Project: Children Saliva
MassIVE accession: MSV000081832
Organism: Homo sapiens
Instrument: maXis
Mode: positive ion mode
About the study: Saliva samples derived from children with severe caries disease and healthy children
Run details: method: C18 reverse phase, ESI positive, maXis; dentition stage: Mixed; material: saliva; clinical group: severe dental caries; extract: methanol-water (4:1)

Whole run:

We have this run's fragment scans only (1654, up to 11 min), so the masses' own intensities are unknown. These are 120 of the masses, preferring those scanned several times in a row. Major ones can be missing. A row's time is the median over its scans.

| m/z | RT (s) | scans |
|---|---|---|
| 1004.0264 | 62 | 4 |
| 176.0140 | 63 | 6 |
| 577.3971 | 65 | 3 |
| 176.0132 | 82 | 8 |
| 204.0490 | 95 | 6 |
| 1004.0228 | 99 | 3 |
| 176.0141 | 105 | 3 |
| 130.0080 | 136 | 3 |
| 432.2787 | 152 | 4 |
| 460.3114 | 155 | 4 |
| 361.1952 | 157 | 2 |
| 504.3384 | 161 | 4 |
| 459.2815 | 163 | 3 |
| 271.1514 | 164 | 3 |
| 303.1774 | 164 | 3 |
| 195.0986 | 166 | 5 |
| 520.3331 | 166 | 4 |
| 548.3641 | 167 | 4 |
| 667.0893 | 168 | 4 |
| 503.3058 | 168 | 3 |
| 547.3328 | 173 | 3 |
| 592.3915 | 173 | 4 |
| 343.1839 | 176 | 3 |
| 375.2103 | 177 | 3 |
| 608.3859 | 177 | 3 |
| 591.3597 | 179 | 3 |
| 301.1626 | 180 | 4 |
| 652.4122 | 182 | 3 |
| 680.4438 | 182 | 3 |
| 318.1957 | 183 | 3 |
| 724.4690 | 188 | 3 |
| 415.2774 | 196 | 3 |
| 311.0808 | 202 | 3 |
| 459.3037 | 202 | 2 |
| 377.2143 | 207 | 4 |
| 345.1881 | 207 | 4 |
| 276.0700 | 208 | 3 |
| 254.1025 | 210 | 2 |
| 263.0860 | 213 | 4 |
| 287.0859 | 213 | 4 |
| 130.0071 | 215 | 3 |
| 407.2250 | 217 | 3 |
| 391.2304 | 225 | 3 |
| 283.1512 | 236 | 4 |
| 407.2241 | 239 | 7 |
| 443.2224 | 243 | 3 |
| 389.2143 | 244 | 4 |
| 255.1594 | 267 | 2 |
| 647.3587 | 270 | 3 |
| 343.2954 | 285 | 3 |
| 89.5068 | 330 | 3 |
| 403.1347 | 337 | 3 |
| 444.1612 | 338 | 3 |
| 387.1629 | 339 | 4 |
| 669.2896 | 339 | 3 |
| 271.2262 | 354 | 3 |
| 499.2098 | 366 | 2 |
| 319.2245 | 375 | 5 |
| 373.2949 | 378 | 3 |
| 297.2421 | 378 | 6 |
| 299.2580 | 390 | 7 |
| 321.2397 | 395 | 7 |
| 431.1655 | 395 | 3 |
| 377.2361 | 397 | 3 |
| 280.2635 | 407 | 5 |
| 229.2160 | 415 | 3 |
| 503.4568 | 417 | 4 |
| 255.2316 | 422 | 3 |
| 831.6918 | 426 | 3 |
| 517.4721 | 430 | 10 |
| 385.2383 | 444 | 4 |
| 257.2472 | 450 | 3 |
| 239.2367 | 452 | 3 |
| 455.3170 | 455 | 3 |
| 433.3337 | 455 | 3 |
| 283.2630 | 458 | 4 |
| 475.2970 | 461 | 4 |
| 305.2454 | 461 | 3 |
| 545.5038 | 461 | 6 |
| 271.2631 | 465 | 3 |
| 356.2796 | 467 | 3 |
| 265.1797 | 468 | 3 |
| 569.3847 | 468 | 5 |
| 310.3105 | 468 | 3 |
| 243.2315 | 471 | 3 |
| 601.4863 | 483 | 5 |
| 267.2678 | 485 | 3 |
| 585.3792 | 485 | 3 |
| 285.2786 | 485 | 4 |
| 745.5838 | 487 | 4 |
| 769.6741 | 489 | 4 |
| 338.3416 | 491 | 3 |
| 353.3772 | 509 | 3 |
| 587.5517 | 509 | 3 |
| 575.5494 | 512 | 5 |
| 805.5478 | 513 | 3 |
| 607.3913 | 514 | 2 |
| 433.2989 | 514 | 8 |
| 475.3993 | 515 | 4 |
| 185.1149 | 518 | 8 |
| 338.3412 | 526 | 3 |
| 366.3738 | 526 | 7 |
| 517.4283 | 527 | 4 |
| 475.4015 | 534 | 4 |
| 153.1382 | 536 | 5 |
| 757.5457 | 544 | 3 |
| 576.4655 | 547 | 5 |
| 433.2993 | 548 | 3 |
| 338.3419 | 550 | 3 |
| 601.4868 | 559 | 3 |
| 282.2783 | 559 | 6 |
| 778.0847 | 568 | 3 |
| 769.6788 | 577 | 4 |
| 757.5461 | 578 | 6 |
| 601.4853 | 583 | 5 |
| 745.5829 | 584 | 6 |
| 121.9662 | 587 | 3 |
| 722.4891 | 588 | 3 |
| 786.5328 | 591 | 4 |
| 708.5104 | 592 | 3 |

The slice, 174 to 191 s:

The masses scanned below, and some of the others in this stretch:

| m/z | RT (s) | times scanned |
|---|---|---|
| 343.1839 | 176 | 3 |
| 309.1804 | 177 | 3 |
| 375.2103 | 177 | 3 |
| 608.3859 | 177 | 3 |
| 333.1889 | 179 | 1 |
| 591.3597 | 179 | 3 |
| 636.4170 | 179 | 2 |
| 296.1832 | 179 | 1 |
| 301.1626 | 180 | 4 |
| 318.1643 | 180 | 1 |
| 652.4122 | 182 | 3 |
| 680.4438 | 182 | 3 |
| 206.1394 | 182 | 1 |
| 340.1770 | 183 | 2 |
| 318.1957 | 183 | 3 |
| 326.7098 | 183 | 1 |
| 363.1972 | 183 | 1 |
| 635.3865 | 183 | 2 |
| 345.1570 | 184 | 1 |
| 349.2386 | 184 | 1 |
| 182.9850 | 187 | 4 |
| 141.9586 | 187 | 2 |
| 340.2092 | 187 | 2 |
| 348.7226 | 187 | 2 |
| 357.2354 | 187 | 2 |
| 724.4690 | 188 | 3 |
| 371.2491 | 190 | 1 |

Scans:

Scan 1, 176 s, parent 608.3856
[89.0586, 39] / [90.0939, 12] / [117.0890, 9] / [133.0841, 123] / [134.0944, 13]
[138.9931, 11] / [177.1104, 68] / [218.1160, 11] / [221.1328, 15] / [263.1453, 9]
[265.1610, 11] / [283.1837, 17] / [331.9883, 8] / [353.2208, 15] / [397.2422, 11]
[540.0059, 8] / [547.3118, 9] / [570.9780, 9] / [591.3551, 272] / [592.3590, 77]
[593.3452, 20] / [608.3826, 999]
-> Best structure, with high confidence: HO-PEG13-OH, OCCOCCOCCOCCOCCOCCOCCOCCOCCOCCOCCOCCOCCO (C26H54O14, [M+NH4]+). This scan alone may not settle the call. Estimated probability 0.93.
Possible structures for C26H54O14 [M+NH4]+ (probability):
  HO-PEG13-OH, OCCOCCOCCOCCOCCOCCOCCOCCOCCOCCOCCOCCOCCO, p=93%
  other, p=7%
Peak formulas, by exact mass:
  608.3826: precursor
  591.3551: C26H55O14+ (loss of NH3)
  221.1328: C17H17+
  218.1160: C13H16NO2+
  89.0586: C4H9O2+ from *CCOCCO

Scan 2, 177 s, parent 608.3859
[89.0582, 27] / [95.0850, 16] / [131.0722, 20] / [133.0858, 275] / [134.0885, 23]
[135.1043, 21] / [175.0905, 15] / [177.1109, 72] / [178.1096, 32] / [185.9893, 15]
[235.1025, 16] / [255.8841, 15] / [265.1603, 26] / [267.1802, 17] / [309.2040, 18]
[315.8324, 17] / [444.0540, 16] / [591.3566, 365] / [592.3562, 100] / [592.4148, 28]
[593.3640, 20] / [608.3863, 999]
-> Tentative composition C26H58NO14+. Estimated probability 0.87.
Peak formulas, by exact mass:
  608.3863: precursor
  592.3562: C25H54NO14+ (loss of CH4)
  591.3566: C26H55O14+ (loss of NH3)
  309.2040: C18H29O4+
  267.1802: C12H27O6+
  265.1603: C19H21O+
  177.1109: C8H17O4+
  133.0858: C6H13O3+
  95.0850: C7H11+

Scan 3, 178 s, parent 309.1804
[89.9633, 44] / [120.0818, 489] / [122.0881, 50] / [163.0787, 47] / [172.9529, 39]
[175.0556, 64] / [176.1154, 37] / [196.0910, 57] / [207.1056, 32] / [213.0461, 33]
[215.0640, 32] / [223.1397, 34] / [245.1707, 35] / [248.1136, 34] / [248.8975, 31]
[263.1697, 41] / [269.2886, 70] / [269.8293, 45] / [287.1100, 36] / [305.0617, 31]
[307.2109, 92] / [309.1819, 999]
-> C16H25N2O4+; most likely C16H24N2O4 as [M+H]+. No structure assigned.

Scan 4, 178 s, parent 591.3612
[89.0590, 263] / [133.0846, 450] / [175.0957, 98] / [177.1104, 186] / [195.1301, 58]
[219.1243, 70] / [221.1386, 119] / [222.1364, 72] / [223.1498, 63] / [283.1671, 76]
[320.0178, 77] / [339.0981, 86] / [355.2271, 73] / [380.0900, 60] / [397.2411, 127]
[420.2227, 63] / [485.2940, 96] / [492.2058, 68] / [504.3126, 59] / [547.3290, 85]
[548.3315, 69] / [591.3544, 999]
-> Appears at about the same time as scan 1, and together they fit one molecule, C26H54O14, as [M+NH4]+ there and [M+H]+ here. The ion is then C26H55O14+.

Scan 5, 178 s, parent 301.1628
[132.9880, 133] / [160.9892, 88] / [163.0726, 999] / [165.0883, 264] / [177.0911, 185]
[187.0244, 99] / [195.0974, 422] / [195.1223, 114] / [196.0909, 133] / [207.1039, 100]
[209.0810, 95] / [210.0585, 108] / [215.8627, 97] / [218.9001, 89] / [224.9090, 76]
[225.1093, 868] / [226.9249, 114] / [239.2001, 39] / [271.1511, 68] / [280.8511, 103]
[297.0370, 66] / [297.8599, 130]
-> C11H21N6O4+; most likely C11H20N6O4 as [M+H]+. No structure assigned. This scan alone may not settle the call. Estimated probability 0.74.
Possible structures for C11H20N6O4 [M+H]+ (probability):
  COCNc1nc(NC(C)=O)nc(N(COC)COC)n1, p=7%
  COCNc1nc(N(C)COC)nc(N(C=O)COC)n1, p=5%
  other, p=88%
Peak formulas, by exact mass:
  271.1511: C10H19N6O3+ (loss of CH2O)
  225.1093: C8H13N6O2+ (loss of C3H8O2)
  195.0974: C7H11N6O+
  165.0883: C6H9N6+
  163.0726: C6H7N6+

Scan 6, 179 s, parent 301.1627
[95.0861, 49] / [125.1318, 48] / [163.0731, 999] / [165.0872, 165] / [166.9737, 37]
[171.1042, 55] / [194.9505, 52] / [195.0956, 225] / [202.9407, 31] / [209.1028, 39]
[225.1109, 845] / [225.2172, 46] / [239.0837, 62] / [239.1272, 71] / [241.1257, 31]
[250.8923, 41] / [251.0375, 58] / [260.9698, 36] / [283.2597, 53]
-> C11H21N6O4+; most likely C11H20N6O4 as [M+H]+. No structure assigned. Estimated probability 0.87.
Peak formulas, by exact mass:
  163.0731: C6H7N6+
  95.0861: C7H11+

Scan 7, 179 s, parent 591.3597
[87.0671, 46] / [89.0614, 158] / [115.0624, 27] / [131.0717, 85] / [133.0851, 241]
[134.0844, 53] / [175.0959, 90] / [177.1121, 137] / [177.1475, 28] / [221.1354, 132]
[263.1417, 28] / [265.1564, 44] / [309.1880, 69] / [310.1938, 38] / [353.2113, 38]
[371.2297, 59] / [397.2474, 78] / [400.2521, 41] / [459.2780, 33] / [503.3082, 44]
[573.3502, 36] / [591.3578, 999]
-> Elutes with scan 1, and the two masses fit one molecule, C26H54O14, as [M+NH4]+ there and [M+H]+ here. Likely HO-PEG13-OH, OCCOCCOCCOCCOCCOCCOCCOCCOCCOCCOCCOCCOCCO (C26H54O14, [M+H]+).

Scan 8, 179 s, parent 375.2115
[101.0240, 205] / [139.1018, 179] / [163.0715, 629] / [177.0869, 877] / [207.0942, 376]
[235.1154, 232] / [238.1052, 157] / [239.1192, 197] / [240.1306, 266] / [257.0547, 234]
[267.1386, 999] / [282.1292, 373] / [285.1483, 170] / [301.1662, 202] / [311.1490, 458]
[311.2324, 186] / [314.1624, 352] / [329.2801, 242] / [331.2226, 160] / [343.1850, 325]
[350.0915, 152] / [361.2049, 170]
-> Losses from the precursor: CH4O to 343.1850, CO2 to 331.2226. Low-mass fragments fit 101.0240 C4H5O3+. Formula: undetermined. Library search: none.

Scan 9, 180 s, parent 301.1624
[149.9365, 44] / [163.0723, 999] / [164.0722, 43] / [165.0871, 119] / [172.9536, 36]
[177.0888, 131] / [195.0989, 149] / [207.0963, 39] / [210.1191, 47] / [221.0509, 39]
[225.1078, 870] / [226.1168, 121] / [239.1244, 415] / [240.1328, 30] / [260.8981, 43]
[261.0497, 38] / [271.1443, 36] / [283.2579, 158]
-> C11H21N6O4+; most likely C11H20N6O4 as [M+H]+. No structure assigned. Estimated probability 0.91.
Possible structures (probability):
  COCNc1nc(N(CO)COC)nc(N(CO)COC)n1 as [M+H-H2O]+, p=18%
  COCNc1nc(NC(C)=O)nc(N(COC)COC)n1 as [M+H]+, p=7%
  COCN(CO)c1nc(NCO)nc(N(COC)COC)n1 as [M+H-H2O]+, p=6%
  COCNc1nc(N(C)COC)nc(N(C=O)COC)n1 as [M+H]+, p=4%
  other, p=65%
Peak formulas, by exact mass:
  239.1244: C9H15N6O2+ (loss of C2H6O2)
  226.1168: C8H14N6O2+•
  225.1078: C8H13N6O2+ (loss of C3H8O2)
  210.1191: C5H16N5O4+ (loss of C6H5N)
  195.0989: C7H11N6O+
  177.0888: C9H11N3O+•

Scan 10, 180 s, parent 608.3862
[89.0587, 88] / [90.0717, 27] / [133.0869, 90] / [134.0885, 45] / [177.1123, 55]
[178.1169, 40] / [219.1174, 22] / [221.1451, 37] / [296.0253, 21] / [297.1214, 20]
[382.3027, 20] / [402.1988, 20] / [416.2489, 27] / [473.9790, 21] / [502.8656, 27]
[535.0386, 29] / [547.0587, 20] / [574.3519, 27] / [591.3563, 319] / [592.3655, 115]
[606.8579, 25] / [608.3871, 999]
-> Best structure, with high confidence: HO-PEG13-OH, OCCOCCOCCOCCOCCOCCOCCOCCOCCOCCOCCOCCOCCO (C26H54O14, [M+NH4]+). Estimated probability 1.00. Likely class: Organooxygen compounds.
Possible structures for C26H54O14 [M+NH4]+ (probability):
  HO-PEG13-OH, OCCOCCOCCOCCOCCOCCOCCOCCOCCOCCOCCOCCOCCO, p=100%
  other, p=0%
Peak formulas, by exact mass:
  608.3871: precursor
  591.3563: C26H55O14+ (loss of NH3)
  416.2489: C17H38NO10+
  219.1174: C17H15+
  177.1123: C8H17O4+ from *CCOCCOCCOCCO
  133.0869: C6H13O3+ from *CCOCCOCCO
  89.0587: C4H9O2+ from *CCOCCO

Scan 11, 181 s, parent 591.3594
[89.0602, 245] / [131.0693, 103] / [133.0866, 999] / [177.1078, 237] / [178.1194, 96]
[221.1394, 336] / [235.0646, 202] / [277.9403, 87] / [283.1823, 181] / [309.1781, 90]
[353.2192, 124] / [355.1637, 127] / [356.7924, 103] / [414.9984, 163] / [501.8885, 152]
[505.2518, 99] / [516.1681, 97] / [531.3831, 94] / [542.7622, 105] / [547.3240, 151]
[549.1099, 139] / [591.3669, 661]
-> Comes out with scan 1, and the two masses fit one molecule, C26H54O14, as [M+NH4]+ there and [M+H]+ here. From this scan alone: Low-mass fragments fit 133.0866 C6H13O3+, 89.0602 C4H9O2+. Commonly read as 133.0866 (polyethylene glycol unit), 89.0602 (polyethylene glycol unit), though other structures fit. Formula: undetermined. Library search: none.

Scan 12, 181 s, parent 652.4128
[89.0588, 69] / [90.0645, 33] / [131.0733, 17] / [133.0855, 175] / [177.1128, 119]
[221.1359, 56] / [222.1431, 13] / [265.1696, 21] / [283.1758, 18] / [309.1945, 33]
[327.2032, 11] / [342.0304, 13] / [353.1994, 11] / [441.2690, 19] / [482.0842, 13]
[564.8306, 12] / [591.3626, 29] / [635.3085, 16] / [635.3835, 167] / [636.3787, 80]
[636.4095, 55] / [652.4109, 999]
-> Ion formula C28H62NO15+; adduct and structure open. Estimated probability 0.98.
Peak formulas, by exact mass:
  652.4109: precursor
  636.3787: C27H58NO15+ (loss of CH4)
  635.3835: C28H59O15+ (loss of NH3)
  309.1945: C17H27NO4+•
  283.1758: C12H27O7+
  177.1128: C8H17O4+
  133.0855: C6H13O3+
  89.0588: C4H9O2+

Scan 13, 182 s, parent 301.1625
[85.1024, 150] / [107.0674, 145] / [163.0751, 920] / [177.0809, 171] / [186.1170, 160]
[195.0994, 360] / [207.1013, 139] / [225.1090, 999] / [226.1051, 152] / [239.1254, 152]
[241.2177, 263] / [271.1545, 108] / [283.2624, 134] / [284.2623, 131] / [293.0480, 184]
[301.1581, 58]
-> C11H21N6O4+; most likely C11H20N6O4 as [M+H]+. No structure assigned. Estimated probability 0.85.
Peak formulas, by exact mass:
  301.1581: precursor
  239.1254: C9H15N6O2+ (loss of C2H6O2)
  226.1051: C9H14N4O3+•
  225.1090: C8H13N6O2+ (loss of C3H8O2)
  207.1013: C10H13N3O2+•
  195.0994: C7H11N6O+

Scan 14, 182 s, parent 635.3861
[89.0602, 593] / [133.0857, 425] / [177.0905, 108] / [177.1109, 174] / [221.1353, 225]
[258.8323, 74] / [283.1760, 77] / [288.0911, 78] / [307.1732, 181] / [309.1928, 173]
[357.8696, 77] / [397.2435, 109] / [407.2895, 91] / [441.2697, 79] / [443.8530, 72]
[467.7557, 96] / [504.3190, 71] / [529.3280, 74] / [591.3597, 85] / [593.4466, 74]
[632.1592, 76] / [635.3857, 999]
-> Likely HO-PEG14-OH, OCCOCCOCCOCCOCCOCCOCCOCCOCCOCCOCCOCCOCCOCCO (C28H58O15, [M+H]+). Estimated probability 0.83. Likely class: Organooxygen compounds.
Possible structures for C28H58O15 [M+H]+ (probability):
  HO-PEG14-OH, OCCOCCOCCOCCOCCOCCOCCOCCOCCOCCOCCOCCOCCOCCO, p=83%
  other, p=17%
Peak formulas, by exact mass:
  635.3857: precursor
  591.3597: C26H55O14+ (loss of C2H4O)
  441.2697: C20H41O10+ from *CCOCCOCCOCCOCCOCCOCCOCCOCCOCCO
  397.2435: C18H37O9+ from *CCOCCOCCOCCOCCOCCOCCOCCOCCO
  307.1732: C14H27O7+
  283.1760: C12H27O7+ from *OCCOCCOCCOCCOCCOCCO
  177.1109: C8H17O4+ from *CCOCCOCCOCCO
  177.0905: C11H13O2+
  133.0857: C6H13O3+ from *CCOCCOCCO
  89.0602: C4H9O2+ from *CCOCCO

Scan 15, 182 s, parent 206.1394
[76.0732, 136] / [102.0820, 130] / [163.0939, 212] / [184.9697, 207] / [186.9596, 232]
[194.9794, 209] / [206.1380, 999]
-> Tentative composition C9H20NO4+. This scan alone may not settle the call.

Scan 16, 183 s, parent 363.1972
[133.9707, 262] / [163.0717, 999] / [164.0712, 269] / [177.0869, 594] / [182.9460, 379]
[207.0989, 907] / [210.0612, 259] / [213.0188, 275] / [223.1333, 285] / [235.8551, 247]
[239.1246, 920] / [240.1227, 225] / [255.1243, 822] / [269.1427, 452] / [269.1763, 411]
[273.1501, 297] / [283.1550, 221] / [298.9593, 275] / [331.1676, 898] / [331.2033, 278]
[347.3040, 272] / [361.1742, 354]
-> Ion formula C13H27N6O6+; adduct and structure open. This scan alone may not settle the call.

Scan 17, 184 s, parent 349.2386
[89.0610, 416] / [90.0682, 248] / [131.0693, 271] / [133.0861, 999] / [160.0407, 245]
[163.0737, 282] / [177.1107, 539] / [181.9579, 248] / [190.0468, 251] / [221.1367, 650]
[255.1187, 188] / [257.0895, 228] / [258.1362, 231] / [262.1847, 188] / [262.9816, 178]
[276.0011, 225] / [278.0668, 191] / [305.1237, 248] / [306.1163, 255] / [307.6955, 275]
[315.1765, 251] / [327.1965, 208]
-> Tentative composition C21H33O4+. Much of the strong signal is not assigned to this ion.

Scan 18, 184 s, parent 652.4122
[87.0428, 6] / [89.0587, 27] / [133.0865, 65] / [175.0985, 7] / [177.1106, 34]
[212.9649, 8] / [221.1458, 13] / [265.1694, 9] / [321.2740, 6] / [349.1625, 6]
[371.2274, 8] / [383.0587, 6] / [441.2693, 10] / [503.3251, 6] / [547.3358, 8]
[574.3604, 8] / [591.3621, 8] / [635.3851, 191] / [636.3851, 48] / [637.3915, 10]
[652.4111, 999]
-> Elutes with scan 14, and together they fit one molecule, C28H58O15, as [M+H]+ there and [M+NH4]+ here. The ion is then C28H62NO15+.
Peak formulas, by exact mass:
  652.4111: precursor
  635.3851: C28H59O15+ (loss of NH3)
  591.3621: C26H55O14+ (loss of C2H7NO)
  371.2274: C16H35O9+
  133.0865: C6H13O3+
  89.0587: C4H9O2+

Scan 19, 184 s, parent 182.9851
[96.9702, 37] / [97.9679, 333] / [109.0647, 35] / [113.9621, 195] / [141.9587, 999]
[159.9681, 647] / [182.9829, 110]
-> Reads as inorganic or metal-containing ion. Estimated probability 0.80.

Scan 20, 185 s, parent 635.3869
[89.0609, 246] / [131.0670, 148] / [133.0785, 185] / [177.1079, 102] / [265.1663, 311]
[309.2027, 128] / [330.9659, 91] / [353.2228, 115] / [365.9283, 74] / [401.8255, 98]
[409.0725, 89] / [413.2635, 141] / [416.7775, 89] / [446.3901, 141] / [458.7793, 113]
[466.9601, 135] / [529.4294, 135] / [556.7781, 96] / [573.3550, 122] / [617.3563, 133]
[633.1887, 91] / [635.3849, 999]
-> Tentative composition C28H59O15+. This scan alone may not settle the call.

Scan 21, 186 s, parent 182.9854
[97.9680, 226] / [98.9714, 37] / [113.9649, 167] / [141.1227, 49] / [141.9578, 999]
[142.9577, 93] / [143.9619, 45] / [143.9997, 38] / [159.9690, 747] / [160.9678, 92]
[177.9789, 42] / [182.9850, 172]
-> Reads as inorganic or metal-containing ion. Estimated probability 0.80.

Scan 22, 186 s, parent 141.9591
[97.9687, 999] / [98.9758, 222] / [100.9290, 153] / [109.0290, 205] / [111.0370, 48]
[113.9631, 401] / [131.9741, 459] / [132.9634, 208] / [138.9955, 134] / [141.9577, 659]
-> Reads as inorganic or metal-containing ion. Estimated probability 0.80.

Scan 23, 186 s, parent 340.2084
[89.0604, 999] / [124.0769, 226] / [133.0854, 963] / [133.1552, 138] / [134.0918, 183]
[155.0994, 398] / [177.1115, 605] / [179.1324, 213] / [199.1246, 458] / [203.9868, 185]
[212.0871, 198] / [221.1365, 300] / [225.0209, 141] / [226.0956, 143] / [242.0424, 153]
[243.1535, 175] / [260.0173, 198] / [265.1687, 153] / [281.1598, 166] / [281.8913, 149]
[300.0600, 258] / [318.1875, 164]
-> Low-mass fragments fit 89.0604 C4H9O2+. Commonly read as 89.0604 (polyethylene glycol unit), though other structures fit. Formula: undetermined. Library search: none.

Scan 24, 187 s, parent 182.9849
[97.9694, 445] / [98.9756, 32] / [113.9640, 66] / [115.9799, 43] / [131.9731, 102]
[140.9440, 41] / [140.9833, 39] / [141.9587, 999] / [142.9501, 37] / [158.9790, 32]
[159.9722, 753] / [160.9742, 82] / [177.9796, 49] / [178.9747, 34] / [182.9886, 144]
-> Reads as inorganic or metal-containing ion. Estimated probability 0.80.

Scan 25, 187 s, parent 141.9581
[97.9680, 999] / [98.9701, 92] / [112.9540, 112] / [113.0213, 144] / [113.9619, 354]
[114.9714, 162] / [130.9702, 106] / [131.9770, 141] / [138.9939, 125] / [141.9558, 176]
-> Reads as inorganic or metal-containing ion. Estimated probability 0.80.

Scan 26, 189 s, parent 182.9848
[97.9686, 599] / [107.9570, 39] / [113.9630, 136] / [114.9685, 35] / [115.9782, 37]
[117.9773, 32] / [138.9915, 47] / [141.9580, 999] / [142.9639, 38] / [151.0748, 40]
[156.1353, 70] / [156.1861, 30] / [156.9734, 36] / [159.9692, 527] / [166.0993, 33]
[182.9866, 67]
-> Reads as inorganic or metal-containing ion. Estimated probability 0.80.

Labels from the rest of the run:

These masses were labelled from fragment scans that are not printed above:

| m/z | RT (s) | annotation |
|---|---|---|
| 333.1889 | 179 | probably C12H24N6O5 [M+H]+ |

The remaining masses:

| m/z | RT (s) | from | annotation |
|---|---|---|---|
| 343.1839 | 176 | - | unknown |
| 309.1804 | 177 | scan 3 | probably C16H24N2O4 [M+H]+ |
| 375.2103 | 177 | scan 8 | unknown |
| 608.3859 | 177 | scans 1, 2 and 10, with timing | probably [M+NH4]+ of the molecule that gives 591.3597 (likely HO-PEG13-OH), usually a lab contaminant |
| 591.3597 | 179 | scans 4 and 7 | likely HO-PEG13-OH, C26H54O14 [M+H]+, usually a lab contaminant |
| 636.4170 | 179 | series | probably a PEG-type polymer or detergent, one of a series 44.026 Da apart in neutral mass |
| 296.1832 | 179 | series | probably a PEG-type polymer or detergent, one of a series 44.026 Da apart in neutral mass |
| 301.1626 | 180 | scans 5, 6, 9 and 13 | probably C11H20N6O4 [M+H]+ |
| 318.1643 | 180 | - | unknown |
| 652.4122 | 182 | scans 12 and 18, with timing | probably [M+NH4]+ of the molecule that gives 635.3865 (likely HO-PEG14-OH), usually a lab contaminant |
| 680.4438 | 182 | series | probably a PEG-type polymer or detergent, one of a series 44.026 Da apart in neutral mass |
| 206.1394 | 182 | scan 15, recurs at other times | tentatively C9H20NO4+ (perhaps background, or a peak's tail) |
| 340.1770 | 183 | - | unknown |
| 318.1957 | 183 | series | probably a PEG-type polymer or detergent, one of a series 44.026 Da apart in neutral mass |
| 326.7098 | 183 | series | probably a PEG-type polymer or detergent, one of a series 44.026 Da apart in neutral mass |
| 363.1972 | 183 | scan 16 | probably C13H27N6O6+ |
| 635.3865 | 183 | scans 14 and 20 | likely HO-PEG14-OH, C28H58O15 [M+H]+, usually a lab contaminant |
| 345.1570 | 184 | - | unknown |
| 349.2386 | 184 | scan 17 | tentatively C21H33O4+ (the spectrum may be mixed), in a PEG-type series, so probably a contaminant |
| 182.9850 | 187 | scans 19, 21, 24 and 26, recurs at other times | probably an inorganic or metal-containing ion (perhaps background, or a peak's tail) |
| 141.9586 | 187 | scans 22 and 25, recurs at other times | probably an inorganic or metal-containing ion (perhaps background, or a peak's tail) |
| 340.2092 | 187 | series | probably a PEG-type polymer or detergent, one of a series 44.026 Da apart in neutral mass |
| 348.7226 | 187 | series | probably a PEG-type polymer or detergent, one of a series 44.026 Da apart in neutral mass |
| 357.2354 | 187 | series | probably a PEG-type polymer or detergent, one of a series 44.026 Da apart in neutral mass |
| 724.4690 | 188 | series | probably a PEG-type polymer or detergent, one of a series 44.026 Da apart in neutral mass |
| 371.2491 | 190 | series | probably a PEG-type polymer or detergent, one of a series 44.026 Da apart in neutral mass |

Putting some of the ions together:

- At 179 s, 2 masses probably come from one molecule, likely HO-PEG13-OH (C26H54O14), usually a lab contaminant: 591.3597 [M+H]+ and 608.3859 [M+NH4]+.
- At 183 s, 2 masses probably come from one molecule, likely HO-PEG14-OH (C28H58O15), usually a lab contaminant: 635.3865 [M+H]+ and 652.4122 [M+NH4]+.